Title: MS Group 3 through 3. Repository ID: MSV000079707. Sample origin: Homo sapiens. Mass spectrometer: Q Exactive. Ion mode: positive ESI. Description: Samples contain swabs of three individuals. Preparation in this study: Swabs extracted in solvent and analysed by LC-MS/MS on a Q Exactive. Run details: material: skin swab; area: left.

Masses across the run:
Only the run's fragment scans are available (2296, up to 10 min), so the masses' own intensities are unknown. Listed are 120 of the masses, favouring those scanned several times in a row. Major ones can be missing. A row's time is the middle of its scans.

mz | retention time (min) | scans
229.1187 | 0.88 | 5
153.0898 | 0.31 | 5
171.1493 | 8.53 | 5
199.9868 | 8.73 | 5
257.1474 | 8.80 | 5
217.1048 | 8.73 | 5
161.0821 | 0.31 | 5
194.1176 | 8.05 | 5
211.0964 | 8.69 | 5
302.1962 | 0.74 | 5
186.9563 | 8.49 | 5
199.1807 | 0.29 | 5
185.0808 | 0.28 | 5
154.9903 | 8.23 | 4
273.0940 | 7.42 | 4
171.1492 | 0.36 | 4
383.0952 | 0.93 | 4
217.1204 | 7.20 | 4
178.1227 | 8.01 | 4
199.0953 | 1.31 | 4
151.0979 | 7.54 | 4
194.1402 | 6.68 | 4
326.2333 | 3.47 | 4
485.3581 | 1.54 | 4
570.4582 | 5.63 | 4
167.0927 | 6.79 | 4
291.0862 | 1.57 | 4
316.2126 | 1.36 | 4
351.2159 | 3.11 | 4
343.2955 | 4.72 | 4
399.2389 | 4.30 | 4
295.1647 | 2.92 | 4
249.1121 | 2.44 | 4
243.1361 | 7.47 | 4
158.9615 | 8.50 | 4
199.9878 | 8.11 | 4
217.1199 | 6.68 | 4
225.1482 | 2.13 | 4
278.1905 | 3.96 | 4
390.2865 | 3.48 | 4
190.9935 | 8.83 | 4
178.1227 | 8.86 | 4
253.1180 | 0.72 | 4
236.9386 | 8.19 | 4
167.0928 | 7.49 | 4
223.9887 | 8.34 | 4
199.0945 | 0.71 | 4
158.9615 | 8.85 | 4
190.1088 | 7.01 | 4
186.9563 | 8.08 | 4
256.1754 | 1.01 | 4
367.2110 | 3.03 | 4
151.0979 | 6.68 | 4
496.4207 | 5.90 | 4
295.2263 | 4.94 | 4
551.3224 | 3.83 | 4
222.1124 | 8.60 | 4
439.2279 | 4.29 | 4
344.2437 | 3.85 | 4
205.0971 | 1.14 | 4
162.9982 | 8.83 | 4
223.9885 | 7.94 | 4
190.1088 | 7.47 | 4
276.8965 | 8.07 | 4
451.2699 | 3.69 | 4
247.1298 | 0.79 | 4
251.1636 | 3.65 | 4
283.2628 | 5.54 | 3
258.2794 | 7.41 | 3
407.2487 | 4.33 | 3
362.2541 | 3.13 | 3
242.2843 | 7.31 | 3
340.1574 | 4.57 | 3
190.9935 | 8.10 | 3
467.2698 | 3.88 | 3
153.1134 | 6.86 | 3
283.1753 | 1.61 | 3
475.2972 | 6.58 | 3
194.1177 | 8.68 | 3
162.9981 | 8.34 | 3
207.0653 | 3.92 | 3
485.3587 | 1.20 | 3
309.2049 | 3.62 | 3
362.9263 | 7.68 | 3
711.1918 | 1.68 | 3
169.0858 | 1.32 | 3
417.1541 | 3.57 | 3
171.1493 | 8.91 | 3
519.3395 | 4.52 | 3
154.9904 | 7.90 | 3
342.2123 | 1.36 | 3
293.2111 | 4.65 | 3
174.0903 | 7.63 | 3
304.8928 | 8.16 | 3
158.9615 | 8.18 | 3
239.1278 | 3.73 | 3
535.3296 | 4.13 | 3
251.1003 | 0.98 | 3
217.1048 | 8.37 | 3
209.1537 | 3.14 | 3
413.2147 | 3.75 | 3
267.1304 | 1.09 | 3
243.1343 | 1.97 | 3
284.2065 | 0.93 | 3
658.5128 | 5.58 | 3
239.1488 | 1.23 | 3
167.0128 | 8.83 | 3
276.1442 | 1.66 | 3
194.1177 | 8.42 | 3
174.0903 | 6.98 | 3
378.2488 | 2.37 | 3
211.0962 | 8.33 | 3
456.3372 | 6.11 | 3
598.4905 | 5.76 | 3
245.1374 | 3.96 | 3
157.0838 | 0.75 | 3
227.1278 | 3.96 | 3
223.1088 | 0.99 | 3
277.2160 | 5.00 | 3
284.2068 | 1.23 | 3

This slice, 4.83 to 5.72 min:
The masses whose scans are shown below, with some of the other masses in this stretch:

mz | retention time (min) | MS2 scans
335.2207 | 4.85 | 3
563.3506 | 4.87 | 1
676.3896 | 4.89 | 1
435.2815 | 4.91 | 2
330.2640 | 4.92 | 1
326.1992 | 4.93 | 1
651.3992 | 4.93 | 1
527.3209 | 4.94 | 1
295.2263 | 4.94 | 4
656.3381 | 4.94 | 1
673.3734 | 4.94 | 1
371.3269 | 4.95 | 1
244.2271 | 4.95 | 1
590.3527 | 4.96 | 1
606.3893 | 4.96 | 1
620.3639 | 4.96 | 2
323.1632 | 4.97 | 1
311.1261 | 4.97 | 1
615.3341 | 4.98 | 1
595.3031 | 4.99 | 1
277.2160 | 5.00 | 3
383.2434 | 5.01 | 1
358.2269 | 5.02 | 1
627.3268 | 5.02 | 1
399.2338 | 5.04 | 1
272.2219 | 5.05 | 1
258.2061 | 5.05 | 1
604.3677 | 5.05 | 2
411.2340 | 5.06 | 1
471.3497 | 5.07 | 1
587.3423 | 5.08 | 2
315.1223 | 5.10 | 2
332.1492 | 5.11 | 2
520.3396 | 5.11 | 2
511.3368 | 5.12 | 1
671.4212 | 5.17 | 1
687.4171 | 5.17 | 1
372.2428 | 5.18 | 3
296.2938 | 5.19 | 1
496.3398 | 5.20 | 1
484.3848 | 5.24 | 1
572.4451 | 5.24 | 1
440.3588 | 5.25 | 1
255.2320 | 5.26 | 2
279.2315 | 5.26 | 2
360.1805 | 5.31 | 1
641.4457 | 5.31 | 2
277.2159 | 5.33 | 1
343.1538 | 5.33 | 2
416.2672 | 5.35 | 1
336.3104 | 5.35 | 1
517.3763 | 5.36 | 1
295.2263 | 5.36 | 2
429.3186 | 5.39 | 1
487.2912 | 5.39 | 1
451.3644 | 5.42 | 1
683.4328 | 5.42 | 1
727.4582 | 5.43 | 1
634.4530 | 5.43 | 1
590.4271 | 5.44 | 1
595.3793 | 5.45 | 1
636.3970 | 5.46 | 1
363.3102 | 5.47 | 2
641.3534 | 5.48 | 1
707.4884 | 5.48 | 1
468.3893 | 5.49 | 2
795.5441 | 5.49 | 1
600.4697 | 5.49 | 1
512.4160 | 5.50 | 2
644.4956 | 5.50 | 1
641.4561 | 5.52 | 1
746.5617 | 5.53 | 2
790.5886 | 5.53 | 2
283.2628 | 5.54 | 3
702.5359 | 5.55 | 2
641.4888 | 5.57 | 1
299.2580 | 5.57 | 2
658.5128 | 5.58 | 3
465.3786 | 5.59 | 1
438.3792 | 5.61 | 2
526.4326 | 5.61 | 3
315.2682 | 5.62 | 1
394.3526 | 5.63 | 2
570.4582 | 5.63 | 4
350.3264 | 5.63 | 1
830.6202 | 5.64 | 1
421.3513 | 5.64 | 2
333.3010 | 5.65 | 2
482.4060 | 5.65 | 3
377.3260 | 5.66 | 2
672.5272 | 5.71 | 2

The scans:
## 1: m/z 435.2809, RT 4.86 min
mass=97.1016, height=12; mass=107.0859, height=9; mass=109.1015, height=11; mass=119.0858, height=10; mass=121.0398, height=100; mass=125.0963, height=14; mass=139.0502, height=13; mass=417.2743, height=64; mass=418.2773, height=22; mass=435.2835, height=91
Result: Fragments with one fitting formula: 139.0502 C6H7N2O2+, 119.0858 C9H11+, 109.1015 C8H13+, 107.0859 C8H11+, 97.1016 C7H13+. No formula scored well. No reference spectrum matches.

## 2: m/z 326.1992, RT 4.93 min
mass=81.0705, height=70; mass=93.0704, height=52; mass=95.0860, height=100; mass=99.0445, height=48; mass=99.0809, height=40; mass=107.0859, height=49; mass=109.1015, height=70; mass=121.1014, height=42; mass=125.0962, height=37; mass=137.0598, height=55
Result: Formula candidates: C14H32NO5S+ 0.77. Under C14H32NO5S+: peaks explained: 137.0598 C8H9O2+, 121.1014 C9H13+, 109.1015 C8H13+, 107.0859 C8H11+, 99.0809 C6H11O+, 99.0445 C5H7O2+, 95.0860 C7H11+, 93.0704 C7H9+, 81.0705 C6H9+. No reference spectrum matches.

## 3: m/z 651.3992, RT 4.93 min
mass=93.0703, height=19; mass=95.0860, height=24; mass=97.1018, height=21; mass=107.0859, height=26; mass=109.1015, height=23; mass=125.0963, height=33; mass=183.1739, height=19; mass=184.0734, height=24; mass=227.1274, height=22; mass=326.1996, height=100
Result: Fragments with one fitting formula: 109.1015 C8H13+, 107.0859 C8H11+, 97.1018 C7H13+, 95.0860 C7H11+, 93.0703 C7H9+. Formula candidates: C38H55N2O7+ 0.09. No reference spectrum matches.

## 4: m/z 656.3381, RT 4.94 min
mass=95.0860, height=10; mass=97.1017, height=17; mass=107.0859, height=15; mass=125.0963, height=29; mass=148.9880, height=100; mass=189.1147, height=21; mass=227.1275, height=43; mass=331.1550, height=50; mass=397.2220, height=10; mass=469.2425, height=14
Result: Fragments with one fitting formula: 107.0859 C8H11+, 97.1017 C7H13+, 95.0860 C7H11+. No formula scored well. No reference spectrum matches.

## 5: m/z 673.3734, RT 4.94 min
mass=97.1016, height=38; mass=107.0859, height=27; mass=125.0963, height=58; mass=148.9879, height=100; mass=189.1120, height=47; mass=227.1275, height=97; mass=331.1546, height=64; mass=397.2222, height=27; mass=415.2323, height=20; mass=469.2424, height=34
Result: Fragments with one fitting formula: 107.0859 C8H11+, 97.1016 C7H13+. No formula scored well. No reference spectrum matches.

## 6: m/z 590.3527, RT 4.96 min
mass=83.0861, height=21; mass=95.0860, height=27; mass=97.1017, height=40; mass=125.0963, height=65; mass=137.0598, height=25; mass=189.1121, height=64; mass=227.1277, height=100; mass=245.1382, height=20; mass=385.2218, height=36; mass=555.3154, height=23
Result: Best ion formula, uncertain: C29H52NO11+.
Annotated peaks: 83.0861 C6H11+; 95.0860 C7H11+; 97.1017 C7H13+; 137.0598 C8H9O2+; 189.1121 C9H17O4+; 227.1277 C12H19O4+; 245.1382 C12H21O5+; 385.2218 C20H33O7+; 555.3154 C29H47O10+

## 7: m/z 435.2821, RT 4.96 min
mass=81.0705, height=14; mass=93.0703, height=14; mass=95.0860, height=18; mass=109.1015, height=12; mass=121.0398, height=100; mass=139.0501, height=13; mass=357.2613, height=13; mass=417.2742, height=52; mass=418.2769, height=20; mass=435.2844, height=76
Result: Mass differences fit H2O to 417.2742. Fragments with one fitting formula: 139.0501 C6H7N2O2+, 109.1015 C8H13+, 95.0860 C7H11+, 93.0703 C7H9+, 81.0705 C6H9+. No formula scored well. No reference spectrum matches.

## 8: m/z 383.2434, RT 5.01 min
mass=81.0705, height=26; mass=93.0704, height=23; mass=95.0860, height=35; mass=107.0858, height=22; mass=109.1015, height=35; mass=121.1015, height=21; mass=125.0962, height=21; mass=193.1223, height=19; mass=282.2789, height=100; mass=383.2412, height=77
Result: Fragments with one fitting formula: 121.1015 C9H13+, 109.1015 C8H13+, 107.0858 C8H11+, 95.0860 C7H11+, 93.0704 C7H9+, 81.0705 C6H9+. No formula scored well. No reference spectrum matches.

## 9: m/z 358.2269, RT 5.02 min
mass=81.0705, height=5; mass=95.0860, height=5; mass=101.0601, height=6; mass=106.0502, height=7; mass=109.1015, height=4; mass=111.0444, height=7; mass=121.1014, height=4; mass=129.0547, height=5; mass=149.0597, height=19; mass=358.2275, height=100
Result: Fragments with one fitting formula: 121.1014 C9H13+, 111.0444 C6H7O2+, 109.1015 C8H13+, 106.0502 C3H8NO3+, 101.0601 C5H9O2+, 95.0860 C7H11+, 81.0705 C6H9+. No formula scored well. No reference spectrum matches.

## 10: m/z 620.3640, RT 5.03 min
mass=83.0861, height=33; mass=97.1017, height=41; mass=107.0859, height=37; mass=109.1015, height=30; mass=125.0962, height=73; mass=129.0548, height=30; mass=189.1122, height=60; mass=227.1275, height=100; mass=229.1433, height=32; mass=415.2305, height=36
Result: Best ion formula, uncertain: C30H54NO12+.
Annotated peaks: 83.0861 C6H11+; 97.1017 C7H13+; 107.0859 C8H11+; 109.1015 C8H13+; 129.0548 C6H9O3+; 189.1122 C9H17O4+; 227.1275 C12H19O4+; 229.1433 C12H21O4+

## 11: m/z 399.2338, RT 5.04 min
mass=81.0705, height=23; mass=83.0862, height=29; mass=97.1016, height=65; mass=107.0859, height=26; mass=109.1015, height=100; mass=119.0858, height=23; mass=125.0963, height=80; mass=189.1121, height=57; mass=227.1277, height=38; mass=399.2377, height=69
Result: Fragments with one fitting formula: 119.0858 C9H11+, 109.1015 C8H13+, 107.0859 C8H11+, 97.1016 C7H13+, 83.0862 C6H11+, 81.0705 C6H9+. Formula candidates: C19H36NaO7+ 0.08. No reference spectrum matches.

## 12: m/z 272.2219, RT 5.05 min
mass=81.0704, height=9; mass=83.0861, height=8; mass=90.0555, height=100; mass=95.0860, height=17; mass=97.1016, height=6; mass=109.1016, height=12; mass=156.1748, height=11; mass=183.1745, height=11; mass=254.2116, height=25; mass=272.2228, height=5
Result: Likely formula C15H29NO3 ([M+H]+, ion C15H30NO3+). Estimated probability 0.97. Class: Carboxylic acids and derivatives.
Annotated peaks: 81.0704 C6H9+; 83.0861 C6H11+; 90.0555 C3H8NO2+; 95.0860 C7H11+; 97.1016 C7H13+; 109.1016 C8H13+; 156.1748 C10H22N+; 183.1745 C12H23O+; 254.2116 C15H28NO2+; 272.2228 C15H30NO3+ (precursor)
Structure candidates for C15H29NO3 [M+H]+, most likely first: 0.20 2-(dodecanoylamino)propanoic acid, CCCCCCCCCCCC(=O)NC(C)C(=O)O; 0.11 3-(dodecanoylamino)propanoic acid, CCCCCCCCCCCC(=O)NCCC(=O)O; 0.03 N-Dodecanoyl-N-methylglycine, CCCCCCCCCCCC(=O)N(C)CC(=O)O; 0.66 none of these

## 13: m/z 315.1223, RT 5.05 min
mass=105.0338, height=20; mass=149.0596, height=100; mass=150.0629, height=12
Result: [M+H]+ of C18H18O5; probably Diethylene glycol dibenzoate, O=C(OCCOCCOC(=O)c1ccccc1)c1ccccc1 or a near isomer. Estimated probability 0.89.
Annotated peaks: 105.0338 C7H5O+; 149.0596 C9H9O2+
Structure candidates for C18H18O5 [M+H]+, most likely first: 0.42 Diethylene glycol dibenzoate, O=C(OCCOCCOC(=O)c1ccccc1)c1ccccc1; 0.58 none of these

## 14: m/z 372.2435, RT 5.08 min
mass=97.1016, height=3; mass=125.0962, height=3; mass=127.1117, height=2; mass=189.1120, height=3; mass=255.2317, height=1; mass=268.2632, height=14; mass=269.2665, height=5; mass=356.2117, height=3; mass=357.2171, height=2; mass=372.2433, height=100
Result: Best ion formula, uncertain: C16H38NO6S+. This scan alone may not settle the call.

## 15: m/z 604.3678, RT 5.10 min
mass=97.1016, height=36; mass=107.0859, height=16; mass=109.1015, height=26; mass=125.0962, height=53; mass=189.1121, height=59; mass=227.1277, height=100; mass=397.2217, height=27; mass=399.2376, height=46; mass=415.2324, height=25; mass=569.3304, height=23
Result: Best ion formula, uncertain: C30H54NO11+.
Annotated peaks: 97.1016 C7H13+; 107.0859 C8H11+; 109.1015 C8H13+; 189.1121 C9H17O4+; 227.1277 C12H19O4+; 397.2217 C21H33O7+; 399.2376 C21H35O7+; 415.2324 C21H35O8+; 569.3304 C30H49O10+

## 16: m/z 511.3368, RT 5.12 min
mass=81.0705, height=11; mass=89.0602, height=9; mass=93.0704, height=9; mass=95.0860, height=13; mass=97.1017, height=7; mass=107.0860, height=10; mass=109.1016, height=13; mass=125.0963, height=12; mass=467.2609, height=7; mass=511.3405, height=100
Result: Fragments with one fitting formula: 109.1016 C8H13+, 107.0860 C8H11+, 97.1017 C7H13+, 95.0860 C7H11+, 93.0704 C7H9+, 89.0602 C4H9O2+, 81.0705 C6H9+. Often a marker: 89.0602 (polyethylene glycol unit); isomers are possible. No formula scored well. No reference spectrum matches.

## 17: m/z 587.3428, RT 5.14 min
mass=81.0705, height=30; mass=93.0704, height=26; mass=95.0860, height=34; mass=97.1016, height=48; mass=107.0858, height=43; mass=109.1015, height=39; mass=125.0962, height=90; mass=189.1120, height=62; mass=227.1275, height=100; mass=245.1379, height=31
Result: Best ion formula, uncertain: C30H51O11+.
Annotated peaks: 81.0705 C6H9+; 93.0704 C7H9+; 95.0860 C7H11+; 97.1016 C7H13+; 107.0858 C8H11+; 109.1015 C8H13+; 189.1120 C9H17O4+; 227.1275 C12H19O4+; 245.1379 C12H21O5+

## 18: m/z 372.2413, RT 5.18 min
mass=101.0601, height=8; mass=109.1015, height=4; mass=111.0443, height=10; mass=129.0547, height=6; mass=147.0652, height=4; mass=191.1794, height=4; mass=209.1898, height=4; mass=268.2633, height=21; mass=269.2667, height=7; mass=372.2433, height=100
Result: Best ion formula, uncertain: C16H38NO6S+. Estimated probability 0.89. Class: Organic sulfuric acids and derivatives. This scan alone may not settle the call.
Annotated peaks: 101.0601 C5H9O2+; 109.1015 C8H13+; 111.0443 C6H7O2+; 129.0547 C6H9O3+; 147.0652 C6H11O4+; 191.1794 C14H23+; 209.1898 C14H25O+; 372.2433 C16H38NO6S+ (precursor)

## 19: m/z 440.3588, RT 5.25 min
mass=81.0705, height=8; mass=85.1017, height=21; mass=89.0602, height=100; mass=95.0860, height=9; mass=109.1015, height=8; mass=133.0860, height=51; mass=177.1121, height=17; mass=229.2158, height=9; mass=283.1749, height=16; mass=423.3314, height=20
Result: Tentatively CCCCCCCCCCOCCOCCOCCOCCOCCOCCO or a related isomer (C22H46O7, [M+NH4]+). Estimated probability 0.51. Class: Organooxygen compounds.
Annotated peaks: 81.0705 C6H9+; 85.1017 C6H13+; 89.0602 C4H9O2+; 95.0860 C7H11+; 109.1015 C8H13+; 133.0860 C6H13O3+; 177.1121 C8H17O4+; 229.2158 C14H29O2+; 283.1749 C12H27O7+; 423.3314 C22H47O7+
Structure candidates for C22H46O7 [M+NH4]+, most likely first: 0.45 CCCCCCCCCCOCCOCCOCCOCCOCCOCCO; 0.06 CC(C)CCCCCCCOCCOCCOCCOCCOCCOCCO; 0.49 none of these

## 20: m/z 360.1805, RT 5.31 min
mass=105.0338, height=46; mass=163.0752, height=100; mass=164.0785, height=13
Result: [M+NH4]+ of C20H22O5; best candidate, uncertain: Di(propylene glycol) dibenzoate, CC(COCC(C)OC(=O)c1ccccc1)OC(=O)c1ccccc1. Estimated probability 0.63. Class: Benzene and substituted derivatives.
Annotated peaks: 105.0338 C7H5O+; 163.0752 C10H11O2+
Structure candidates for C20H22O5 [M+NH4]+, most likely first: 0.63 Di(propylene glycol) dibenzoate, CC(COCC(C)OC(=O)c1ccccc1)OC(=O)c1ccccc1; 0.14 2-(2-benzoyloxypropoxy)propyl benzoate, CC(COC(=O)c1ccccc1)OCC(C)OC(=O)c1ccccc1; 0.06 2-(1-benzoyloxypropan-2-yloxy)propyl benzoate, CC(COC(=O)c1ccccc1)OC(C)COC(=O)c1ccccc1; 0.04 3-(3-benzoyloxypropoxy)propyl benzoate, O=C(OCCCOCCCOC(=O)c1ccccc1)c1ccccc1; 0.13 none of these

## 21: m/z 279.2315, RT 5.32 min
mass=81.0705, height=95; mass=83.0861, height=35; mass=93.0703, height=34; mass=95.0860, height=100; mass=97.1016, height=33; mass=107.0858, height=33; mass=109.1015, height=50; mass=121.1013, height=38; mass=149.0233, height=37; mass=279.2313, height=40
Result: Likely the lipid FA 18:3 (C18H30O2, [M+H]+). Estimated probability 0.80.
Annotated peaks: 81.0705 C6H9+; 83.0861 C6H11+; 93.0703 C7H9+; 95.0860 C7H11+; 97.1016 C7H13+; 107.0858 C8H11+; 109.1015 C8H13+; 121.1013 C9H13+; 279.2313 C18H31O2+ (precursor)

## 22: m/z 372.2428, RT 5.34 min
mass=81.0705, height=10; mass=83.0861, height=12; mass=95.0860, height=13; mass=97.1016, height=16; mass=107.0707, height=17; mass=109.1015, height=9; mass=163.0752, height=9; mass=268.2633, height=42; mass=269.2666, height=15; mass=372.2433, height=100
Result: Best ion formula, uncertain: C16H38NO6S+. This scan alone may not settle the call. Estimated probability 0.82.
Annotated peaks: 81.0705 C6H9+; 83.0861 C6H11+; 95.0860 C7H11+; 97.1016 C7H13+; 107.0707 C4H11O3+; 109.1015 C8H13+; 163.0752 C10H11O2+; 372.2433 C16H38NO6S+ (precursor)

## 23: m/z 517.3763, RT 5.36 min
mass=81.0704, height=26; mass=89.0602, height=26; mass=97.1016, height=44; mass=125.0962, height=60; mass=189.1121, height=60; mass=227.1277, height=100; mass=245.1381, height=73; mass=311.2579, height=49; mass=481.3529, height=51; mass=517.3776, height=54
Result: Fragments with one fitting formula: 97.1016 C7H13+, 89.0602 C4H9O2+, 81.0704 C6H9+. Often a marker: 89.0602 (polyethylene glycol unit); isomers are possible. No formula scored well. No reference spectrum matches.

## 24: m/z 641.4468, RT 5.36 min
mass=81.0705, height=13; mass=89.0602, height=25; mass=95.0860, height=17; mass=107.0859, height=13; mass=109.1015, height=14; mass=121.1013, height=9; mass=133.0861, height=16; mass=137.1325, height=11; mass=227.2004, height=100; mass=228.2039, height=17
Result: Formula candidates: C32H65O12+ 0.73. The first would be C32H64O12 as [M+H]+. Under C32H65O12+: fragment formulas: 227.2004 C14H27O2+, 137.1325 C10H17+, 133.0861 C6H13O3+, 121.1013 C9H13+, 109.1015 C8H13+, 107.0859 C8H11+, 95.0860 C7H11+, 89.0602 C4H9O2+, 81.0705 C6H9+. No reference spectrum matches.

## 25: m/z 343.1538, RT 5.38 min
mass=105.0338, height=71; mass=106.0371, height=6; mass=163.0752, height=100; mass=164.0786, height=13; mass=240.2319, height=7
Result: Comes out with scan 20, and together they fit one molecule, C20H22O5, as [M+NH4]+ there and [M+H]+ here. [M+H]+ of C20H22O5; best candidate, uncertain: Di(propylene glycol) dibenzoate, CC(COCC(C)OC(=O)c1ccccc1)OC(=O)c1ccccc1. Estimated probability 0.61. Class: Benzene and substituted derivatives.
Annotated peaks: 105.0338 C7H5O+; 163.0752 C10H11O2+
Structure candidates for C20H22O5 [M+H]+, most likely first: 0.61 Di(propylene glycol) dibenzoate, CC(COCC(C)OC(=O)c1ccccc1)OC(=O)c1ccccc1; 0.11 2-(2-benzoyloxypropoxy)propyl benzoate, CC(COC(=O)c1ccccc1)OCC(C)OC(=O)c1ccccc1; 0.10 3-(3-benzoyloxypropoxy)propyl benzoate, O=C(OCCCOCCCOC(=O)c1ccccc1)c1ccccc1; 0.09 2-(1-benzoyloxypropan-2-yloxy)propyl benzoate, CC(COC(=O)c1ccccc1)OC(C)COC(=O)c1ccccc1; 0.09 none of these

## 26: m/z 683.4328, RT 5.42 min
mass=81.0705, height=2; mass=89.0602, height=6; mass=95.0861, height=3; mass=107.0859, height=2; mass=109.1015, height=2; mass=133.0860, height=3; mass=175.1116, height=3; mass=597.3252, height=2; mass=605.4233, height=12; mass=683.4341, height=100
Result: Best ion formula, uncertain: C35H64NaO11+. Another ion of the same compound would help confirm this. Estimated probability 0.89.
Annotated peaks: 81.0705 C6H9+; 89.0602 C4H9O2+; 95.0861 C7H11+; 107.0859 C8H11+; 109.1015 C8H13+; 133.0860 C6H13O3+; 175.1116 C12H15O+; 597.3252 C29H50NaO11+; 683.4341 C35H64NaO11+ (precursor)

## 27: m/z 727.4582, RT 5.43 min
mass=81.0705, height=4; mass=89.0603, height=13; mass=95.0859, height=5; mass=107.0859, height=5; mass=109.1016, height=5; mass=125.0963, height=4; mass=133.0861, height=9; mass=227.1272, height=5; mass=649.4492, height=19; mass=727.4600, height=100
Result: Best ion formula, uncertain: C37H68NaO12+. Another ion of the same compound would help confirm this. Estimated probability 0.72.
Annotated peaks: 81.0705 C6H9+; 89.0603 C4H9O2+; 95.0859 C7H11+; 107.0859 C8H11+; 109.1016 C8H13+; 133.0861 C6H13O3+; 227.1272 C12H19O4+; 727.4600 C37H68NaO12+ (precursor)

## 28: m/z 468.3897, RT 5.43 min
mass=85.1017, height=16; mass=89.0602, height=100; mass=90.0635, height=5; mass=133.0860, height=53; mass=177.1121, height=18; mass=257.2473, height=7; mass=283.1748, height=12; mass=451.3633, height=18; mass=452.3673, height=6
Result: Likely formula C24H50O7 ([M+NH4]+, ion C24H54NO7+). Estimated probability 0.81. Class: Organooxygen compounds.
Annotated peaks: 85.1017 C6H13+; 257.2473 C16H33O2+; 283.1748 C12H27O7+; 451.3633 C24H51O7+
Structure candidates for C24H50O7 [M+NH4]+, most likely first: 0.38 Hexaethylene glycol monododecyl ether, CCCCCCCCCCCCOCCOCCOCCOCCOCCOCCO; 0.05 CCCCCCCCCCC(C)OCCOCCOCCOCCOCCOCCO (in silico); 0.57 none of these

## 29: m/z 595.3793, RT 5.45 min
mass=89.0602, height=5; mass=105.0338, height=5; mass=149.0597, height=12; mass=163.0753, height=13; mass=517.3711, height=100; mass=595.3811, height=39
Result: Best ion formula, uncertain: C31H56NaO9+. Another ion of the same compound would help confirm this.

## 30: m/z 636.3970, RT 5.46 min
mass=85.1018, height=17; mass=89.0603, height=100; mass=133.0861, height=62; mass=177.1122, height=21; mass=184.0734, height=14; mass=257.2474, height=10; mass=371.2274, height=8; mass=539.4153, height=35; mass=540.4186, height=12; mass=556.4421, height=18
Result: [M+NH4]+ of C28H58O12S; probably CCCCCCCCCCCCOCCOCCOCCOCCOCCOCCOCCOCCOS(=O)(=O)O or a near isomer. Estimated probability 0.71. Class: Organic sulfuric acids and derivatives.
Annotated peaks: 85.1018 C6H13+; 89.0603 C4H9O2+; 133.0861 C6H13O3+; 177.1122 C8H17O4+; 257.2474 C16H33O2+; 371.2274 C16H35O9+; 539.4153 C28H59O9+

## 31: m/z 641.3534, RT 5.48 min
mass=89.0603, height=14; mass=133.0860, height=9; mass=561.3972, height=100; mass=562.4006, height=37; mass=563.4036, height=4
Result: Appears at about the same time as scan 30, and together they fit one molecule, C28H58O12S, as [M+NH4]+ there and [M+Na]+ here. Tentatively CCCCCCCCCCCCOCCOCCOCCOCCOCCOCCOCCOCCOS(=O)(=O)O or a related isomer (C28H58O12S, [M+Na]+). Estimated probability 0.67. Class: Organic sulfuric acids and derivatives. Another ion of the same compound would help confirm this.
Annotated peaks: 89.0603 C4H9O2+; 133.0860 C6H13O3+; 561.3972 C28H58NaO9+

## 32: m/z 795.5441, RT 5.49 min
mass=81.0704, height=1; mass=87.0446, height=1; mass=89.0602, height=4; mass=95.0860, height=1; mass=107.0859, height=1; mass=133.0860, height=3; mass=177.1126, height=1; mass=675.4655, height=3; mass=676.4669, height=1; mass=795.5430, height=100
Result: Tentatively CCCCCCCCCCCCCOCCOCCOCCOCCOCCOCCOCCOCCOCCOCCOCCOCCOCCO or a related isomer (C39H80O14, [M+Na]+). Estimated probability 0.51. Class: Organooxygen compounds. Another ion of the same compound would help confirm this.
Annotated peaks: 81.0704 C6H9+; 87.0446 C4H7O2+; 89.0602 C4H9O2+; 95.0860 C7H11+; 107.0859 C8H11+; 133.0860 C6H13O3+; 177.1126 C8H17O4+; 675.4655 C34H68NaO11+; 795.5430 C39H80NaO14+ (precursor)

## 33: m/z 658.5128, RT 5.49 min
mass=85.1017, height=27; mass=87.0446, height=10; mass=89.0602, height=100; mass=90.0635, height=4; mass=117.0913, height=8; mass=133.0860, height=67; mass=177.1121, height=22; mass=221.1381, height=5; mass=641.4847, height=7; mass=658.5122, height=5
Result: Tentatively C13-Alcohol-10-ethoxylate, CCCCCCCCCCCCCOCCOCCOCCOCCOCCOCCOCCOCCOCCOCCO or a related isomer (C33H68O11, [M+NH4]+). Estimated probability 0.52. Class: Organooxygen compounds.
Annotated peaks: 85.1017 C6H13+; 87.0446 C4H7O2+; 89.0602 C4H9O2+; 117.0913 C6H13O2+; 133.0860 C6H13O3+; 177.1121 C8H17O4+; 221.1381 C10H21O5+; 641.4847 C33H69O11+; 658.5122 C33H72NO11+ (precursor)
Structure candidates for C33H68O11 [M+NH4]+, most likely first: 0.41 C13-Alcohol-10-ethoxylate, CCCCCCCCCCCCCOCCOCCOCCOCCOCCOCCOCCOCCOCCOCCO; 0.05 CC(C)CCCCCCCCCCOCCOCCOCCOCCOCCOCCOCCOCCOCCOCCO; 0.54 none of these

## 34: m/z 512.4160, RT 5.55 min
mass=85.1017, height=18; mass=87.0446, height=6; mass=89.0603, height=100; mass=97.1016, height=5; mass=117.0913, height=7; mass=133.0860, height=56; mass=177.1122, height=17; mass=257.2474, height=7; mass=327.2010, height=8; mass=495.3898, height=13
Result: Tentatively Dodecylheptaglycol, CCCCCCCCCCCCOCCOCCOCCOCCOCCOCCOCCO or a related isomer (C26H54O8, [M+NH4]+). Estimated probability 0.70. Class: Organooxygen compounds.
Annotated peaks: 85.1017 C6H13+; 87.0446 C4H7O2+; 89.0603 C4H9O2+; 97.1016 C7H13+; 117.0913 C6H13O2+; 133.0860 C6H13O3+; 177.1122 C8H17O4+; 257.2474 C16H33O2+; 327.2010 C14H31O8+; 495.3898 C26H55O8+

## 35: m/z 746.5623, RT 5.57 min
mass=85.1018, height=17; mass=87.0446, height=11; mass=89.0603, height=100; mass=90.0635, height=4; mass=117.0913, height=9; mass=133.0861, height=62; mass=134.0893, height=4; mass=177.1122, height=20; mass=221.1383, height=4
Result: Tentatively CCCCCCCCCCCCCOCCOCCOCCOCCOCCOCCOCCOCCOCCOCCOCCOCCO or a related isomer (C37H76O13, [M+NH4]+). Estimated probability 0.51.
Annotated peaks: 85.1018 C6H13+; 87.0446 C4H7O2+; 89.0603 C4H9O2+; 117.0913 C6H13O2+; 133.0861 C6H13O3+; 177.1122 C8H17O4+; 221.1383 C10H21O5+
Structure candidates for C37H76O13 [M+NH4]+, most likely first: 0.37 CCCCCCCCCCCCCOCCOCCOCCOCCOCCOCCOCCOCCOCCOCCOCCOCCO; 0.04 CC(C)CCCCCCCCCCOCCOCCOCCOCCOCCOCCOCCOCCOCCOCCOCCOCCO; 0.59 none of these

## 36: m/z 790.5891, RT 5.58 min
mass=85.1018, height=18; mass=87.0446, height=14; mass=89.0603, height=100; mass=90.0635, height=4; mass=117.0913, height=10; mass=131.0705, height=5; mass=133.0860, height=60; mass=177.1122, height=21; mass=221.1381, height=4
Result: Elutes with scan 32, and together they fit one molecule, C39H80O14, as [M+Na]+ there and [M+NH4]+ here. That would make the ion C39H84NO14+.
Annotated peaks: 85.1018 C6H13+; 87.0446 C4H7O2+; 89.0603 C4H9O2+; 117.0913 C6H13O2+; 131.0705 C6H11O3+; 133.0860 C6H13O3+; 177.1122 C8H17O4+; 221.1381 C10H21O5+
Structure candidates for C39H80O14 [M+NH4]+, most likely first: 0.45 CCCCCCCCCCCCCOCCOCCOCCOCCOCCOCCOCCOCCOCCOCCOCCOCCOCCO; 0.05 CC(C)CCCCCCCCCCOCCOCCOCCOCCOCCOCCOCCOCCOCCOCCOCCOCCOCCO; 0.50 none of these

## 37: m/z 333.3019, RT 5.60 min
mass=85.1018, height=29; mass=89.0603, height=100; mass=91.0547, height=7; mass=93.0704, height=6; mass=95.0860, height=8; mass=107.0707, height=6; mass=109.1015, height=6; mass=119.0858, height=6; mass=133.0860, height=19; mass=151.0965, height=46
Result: Tentatively 2-[2-(2-tridecoxyethoxy)ethoxy]ethanol, CCCCCCCCCCCCCOCCOCCOCCO or a related isomer (C19H40O4, [M+H]+). Estimated probability 0.60. Class: Organooxygen compounds.
Annotated peaks: 85.1018 C6H13+; 91.0547 C7H7+; 93.0704 C7H9+; 95.0860 C7H11+; 107.0707 C4H11O3+; 109.1015 C8H13+; 119.0858 C9H11+; 151.0965 C6H15O4+

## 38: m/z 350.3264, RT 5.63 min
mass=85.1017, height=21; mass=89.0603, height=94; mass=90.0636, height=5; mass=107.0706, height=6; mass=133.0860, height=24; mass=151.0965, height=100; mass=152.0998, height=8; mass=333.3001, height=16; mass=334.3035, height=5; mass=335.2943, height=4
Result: Appears at about the same time as scan 37, and the two masses fit one molecule, C19H40O4, as [M+H]+ there and [M+NH4]+ here. Tentatively 2-[2-(2-tridecoxyethoxy)ethoxy]ethanol, CCCCCCCCCCCCCOCCOCCOCCO or a related isomer (C19H40O4, [M+NH4]+). Estimated probability 0.56. Class: Organooxygen compounds.
Annotated peaks: 85.1017 C6H13+; 107.0706 C4H11O3+; 151.0965 C6H15O4+; 333.3001 C19H41O4+

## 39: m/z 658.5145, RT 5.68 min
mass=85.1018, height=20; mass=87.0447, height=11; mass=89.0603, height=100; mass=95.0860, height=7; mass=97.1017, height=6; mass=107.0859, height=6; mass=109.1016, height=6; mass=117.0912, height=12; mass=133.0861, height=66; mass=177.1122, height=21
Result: Tentatively C13-Alcohol-10-ethoxylate, CCCCCCCCCCCCCOCCOCCOCCOCCOCCOCCOCCOCCOCCOCCO or a related isomer (C33H68O11, [M+NH4]+). Estimated probability 0.52. Class: Organooxygen compounds.
Annotated peaks: 85.1018 C6H13+; 87.0447 C4H7O2+; 89.0603 C4H9O2+; 95.0860 C7H11+; 97.1017 C7H13+; 107.0859 C8H11+; 109.1016 C8H13+; 117.0912 C6H13O2+; 133.0861 C6H13O3+; 177.1122 C8H17O4+
Structure candidates for C33H68O11 [M+NH4]+, most likely first: 0.41 C13-Alcohol-10-ethoxylate, CCCCCCCCCCCCCOCCOCCOCCOCCOCCOCCOCCOCCOCCOCCO; 0.05 CC(C)CCCCCCCCCCOCCOCCOCCOCCOCCOCCOCCOCCOCCOCCO; 0.54 none of these

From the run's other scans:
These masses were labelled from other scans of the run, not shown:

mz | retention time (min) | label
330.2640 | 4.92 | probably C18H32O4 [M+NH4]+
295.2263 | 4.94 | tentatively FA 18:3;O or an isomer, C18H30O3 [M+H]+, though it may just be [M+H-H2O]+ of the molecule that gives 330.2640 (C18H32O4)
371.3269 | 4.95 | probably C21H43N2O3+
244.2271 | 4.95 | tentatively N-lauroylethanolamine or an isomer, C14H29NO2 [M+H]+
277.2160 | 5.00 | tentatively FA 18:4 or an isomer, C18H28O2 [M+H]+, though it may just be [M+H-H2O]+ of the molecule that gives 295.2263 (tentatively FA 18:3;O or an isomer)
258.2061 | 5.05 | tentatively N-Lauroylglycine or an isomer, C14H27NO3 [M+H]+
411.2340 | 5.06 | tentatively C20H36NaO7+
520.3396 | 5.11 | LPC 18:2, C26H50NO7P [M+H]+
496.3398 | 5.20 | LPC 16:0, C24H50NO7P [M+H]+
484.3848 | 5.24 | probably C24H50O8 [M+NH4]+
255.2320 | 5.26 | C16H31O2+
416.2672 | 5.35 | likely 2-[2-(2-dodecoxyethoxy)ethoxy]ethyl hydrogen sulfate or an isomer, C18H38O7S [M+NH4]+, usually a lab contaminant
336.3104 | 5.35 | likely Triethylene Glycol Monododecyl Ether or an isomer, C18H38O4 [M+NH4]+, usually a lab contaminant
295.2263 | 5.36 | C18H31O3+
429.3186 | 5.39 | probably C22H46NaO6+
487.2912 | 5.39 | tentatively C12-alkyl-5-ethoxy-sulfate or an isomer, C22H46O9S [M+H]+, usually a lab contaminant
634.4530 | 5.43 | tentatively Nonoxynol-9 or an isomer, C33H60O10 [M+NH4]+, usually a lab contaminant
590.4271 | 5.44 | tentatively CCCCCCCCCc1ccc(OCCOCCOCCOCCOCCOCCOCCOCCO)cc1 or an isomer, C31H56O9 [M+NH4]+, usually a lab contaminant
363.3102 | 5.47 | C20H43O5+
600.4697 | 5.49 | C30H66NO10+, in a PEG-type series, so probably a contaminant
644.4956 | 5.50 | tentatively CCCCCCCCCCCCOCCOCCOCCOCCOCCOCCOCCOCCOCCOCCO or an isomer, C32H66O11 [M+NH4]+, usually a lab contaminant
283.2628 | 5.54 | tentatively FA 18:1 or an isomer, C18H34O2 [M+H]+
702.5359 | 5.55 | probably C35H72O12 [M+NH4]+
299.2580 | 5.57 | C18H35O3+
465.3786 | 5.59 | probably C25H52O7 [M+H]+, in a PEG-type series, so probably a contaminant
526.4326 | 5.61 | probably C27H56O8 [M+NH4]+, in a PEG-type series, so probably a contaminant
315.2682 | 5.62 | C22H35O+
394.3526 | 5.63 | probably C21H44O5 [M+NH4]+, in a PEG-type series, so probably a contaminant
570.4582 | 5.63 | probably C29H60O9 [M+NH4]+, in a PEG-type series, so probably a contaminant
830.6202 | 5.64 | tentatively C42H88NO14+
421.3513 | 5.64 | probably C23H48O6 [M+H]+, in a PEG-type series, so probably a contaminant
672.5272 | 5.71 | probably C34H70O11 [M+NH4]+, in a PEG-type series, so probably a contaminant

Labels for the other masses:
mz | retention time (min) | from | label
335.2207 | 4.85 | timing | probably [M+Na]+ of the molecule that gives 330.2640 (C18H32O4)
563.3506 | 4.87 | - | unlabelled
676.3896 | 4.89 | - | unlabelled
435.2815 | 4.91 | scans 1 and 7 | unlabelled
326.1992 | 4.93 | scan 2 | unlabelled
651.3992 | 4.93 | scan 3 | unlabelled
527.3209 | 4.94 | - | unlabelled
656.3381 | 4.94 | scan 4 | unlabelled
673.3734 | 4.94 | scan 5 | unlabelled
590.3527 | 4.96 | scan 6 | tentatively C29H52NO11+
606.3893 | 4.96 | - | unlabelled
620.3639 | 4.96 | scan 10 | tentatively C30H54NO12+
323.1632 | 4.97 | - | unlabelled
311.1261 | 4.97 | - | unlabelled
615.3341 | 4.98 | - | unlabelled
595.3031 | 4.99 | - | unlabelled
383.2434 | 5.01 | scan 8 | unlabelled
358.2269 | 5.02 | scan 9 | unlabelled
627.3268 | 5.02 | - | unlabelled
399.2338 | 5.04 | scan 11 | unlabelled
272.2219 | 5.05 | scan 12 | probably C15H29NO3 [M+H]+
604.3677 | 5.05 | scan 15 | tentatively C30H54NO11+
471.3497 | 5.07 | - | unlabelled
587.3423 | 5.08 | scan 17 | tentatively C30H51O11+
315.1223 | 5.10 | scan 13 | likely Diethylene glycol dibenzoate or an isomer, C18H18O5 [M+H]+, usually a lab contaminant
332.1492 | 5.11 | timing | probably [M+NH4]+ of the molecule that gives 315.1223 (likely Diethylene glycol dibenzoate or an isomer), usually a lab contaminant
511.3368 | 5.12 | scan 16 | unlabelled
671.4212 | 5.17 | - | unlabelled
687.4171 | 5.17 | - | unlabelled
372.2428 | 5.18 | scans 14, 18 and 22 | tentatively C16H38NO6S+
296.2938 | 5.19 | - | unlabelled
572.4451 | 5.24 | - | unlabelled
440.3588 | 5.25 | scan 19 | tentatively CCCCCCCCCCOCCOCCOCCOCCOCCOCCO or an isomer, C22H46O7 [M+NH4]+, usually a lab contaminant
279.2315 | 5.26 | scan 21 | likely FA 18:3, C18H30O2 [M+H]+
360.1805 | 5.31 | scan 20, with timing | probably [M+NH4]+ of the molecule that gives 343.1538 (tentatively Di(propylene glycol) dibenzoate), usually a lab contaminant
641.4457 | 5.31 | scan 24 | unlabelled
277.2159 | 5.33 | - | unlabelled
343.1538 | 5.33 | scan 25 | tentatively Di(propylene glycol) dibenzoate, C20H22O5 [M+H]+, usually a lab contaminant
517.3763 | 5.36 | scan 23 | unlabelled
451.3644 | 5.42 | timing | probably [M+H]+ of the molecule that gives 468.3893 (C24H50O7), in a PEG-type series, so probably a contaminant
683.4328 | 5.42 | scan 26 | tentatively C35H64NaO11+
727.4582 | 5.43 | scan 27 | tentatively C37H68NaO12+
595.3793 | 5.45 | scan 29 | tentatively C31H56NaO9+
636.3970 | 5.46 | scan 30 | likely CCCCCCCCCCCCOCCOCCOCCOCCOCCOCCOCCOCCOS(=O)(=O)O or an isomer, C28H58O12S [M+NH4]+, usually a lab contaminant
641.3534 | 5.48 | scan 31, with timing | probably [M+Na]+ of the molecule that gives 636.3970 (C28H58O12S), usually a lab contaminant
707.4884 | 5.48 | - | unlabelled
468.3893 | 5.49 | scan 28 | probably C24H50O7 [M+NH4]+, in a PEG-type series, so probably a contaminant
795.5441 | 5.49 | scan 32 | tentatively CCCCCCCCCCCCCOCCOCCOCCOCCOCCOCCOCCOCCOCCOCCOCCOCCOCCO or an isomer, C39H80O14 [M+Na]+, usually a lab contaminant
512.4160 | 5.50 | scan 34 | tentatively Dodecylheptaglycol or an isomer, C26H54O8 [M+NH4]+, usually a lab contaminant
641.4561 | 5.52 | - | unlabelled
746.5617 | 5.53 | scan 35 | tentatively CCCCCCCCCCCCCOCCOCCOCCOCCOCCOCCOCCOCCOCCOCCOCCOCCO or an isomer, C37H76O13 [M+NH4]+, usually a lab contaminant
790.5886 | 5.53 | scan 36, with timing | probably [M+NH4]+ of the molecule that gives 795.5441 (C39H80O14), usually a lab contaminant
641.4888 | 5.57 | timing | probably [M+H]+ of the molecule that gives 658.5128 (tentatively C13-Alcohol-10-ethoxylate or an isomer), usually a lab contaminant
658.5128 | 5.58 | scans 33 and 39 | tentatively C13-Alcohol-10-ethoxylate or an isomer, C33H68O11 [M+NH4]+, usually a lab contaminant
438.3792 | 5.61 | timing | probably [M+NH4]+ of the molecule that gives 421.3513 (C23H48O6), in a PEG-type series, so probably a contaminant
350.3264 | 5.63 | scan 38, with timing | probably [M+NH4]+ of the molecule that gives 333.3010 (tentatively 2-[2-(2-tridecoxyethoxy)ethoxy]ethanol or an isomer), usually a lab contaminant
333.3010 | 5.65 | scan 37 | tentatively 2-[2-(2-tridecoxyethoxy)ethoxy]ethanol or an isomer, C19H40O4 [M+H]+, usually a lab contaminant
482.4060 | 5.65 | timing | probably [M+NH4]+ of the molecule that gives 465.3786 (C25H52O7), in a PEG-type series, so probably a contaminant
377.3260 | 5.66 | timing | probably [M+H]+ of the molecule that gives 394.3526 (C21H44O5), in a PEG-type series, so probably a contaminant

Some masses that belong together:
- At 4.92 min, 2 masses probably come from one molecule, C18H32O4: 330.2640 [M+NH4]+ and 335.2207 [M+Na]+.
- At 5.10 min, 2 masses probably come from one molecule, likely Diethylene glycol dibenzoate or an isomer (C18H18O5), usually a lab contaminant: 315.1223 [M+H]+ and 332.1492 [M+NH4]+.
- At 5.33 min, 2 masses probably come from one molecule, tentatively Di(propylene glycol) dibenzoate (C20H22O5), usually a lab contaminant: 343.1538 [M+H]+ and 360.1805 [M+NH4]+.
- At 5.46 min, 2 masses probably come from one molecule, likely CCCCCCCCCCCCOCCOCCOCCOCCOCCOCCOCCOCCOS(=O)(=O)O or an isomer (C28H58O12S), usually a lab contaminant: 636.3970 [M+NH4]+ and 641.3534 [M+Na]+.
- At 5.49 min, 2 masses probably come from one molecule, C24H50O7, in a PEG-type series, so probably a contaminant: 468.3893 [M+NH4]+ and 451.3644 [M+H]+.
- At 5.49 min, 2 masses probably come from one molecule, tentatively CCCCCCCCCCCCCOCCOCCOCCOCCOCCOCCOCCOCCOCCOCCOCCOCCOCCO or an isomer (C39H80O14), usually a lab contaminant: 795.5441 [M+Na]+ and 790.5886 [M+NH4]+.
- At 5.58 min, 2 masses probably come from one molecule, tentatively C13-Alcohol-10-ethoxylate or an isomer (C33H68O11), usually a lab contaminant: 658.5128 [M+NH4]+ and 641.4888 [M+H]+.
- At 5.59 min, 2 masses probably come from one molecule, C25H52O7, in a PEG-type series, so probably a contaminant: 465.3786 [M+H]+ and 482.4060 [M+NH4]+.
- At 5.63 min, 2 masses probably come from one molecule, C21H44O5, in a PEG-type series, so probably a contaminant: 394.3526 [M+NH4]+ and 377.3260 [M+H]+.
- At 5.64 min, 2 masses probably come from one molecule, C23H48O6, in a PEG-type series, so probably a contaminant: 421.3513 [M+H]+ and 438.3792 [M+NH4]+.
- At 5.65 min, 2 masses probably come from one molecule, tentatively 2-[2-(2-tridecoxyethoxy)ethoxy]ethanol or an isomer (C19H40O4), usually a lab contaminant: 333.3010 [M+H]+ and 350.3264 [M+NH4]+.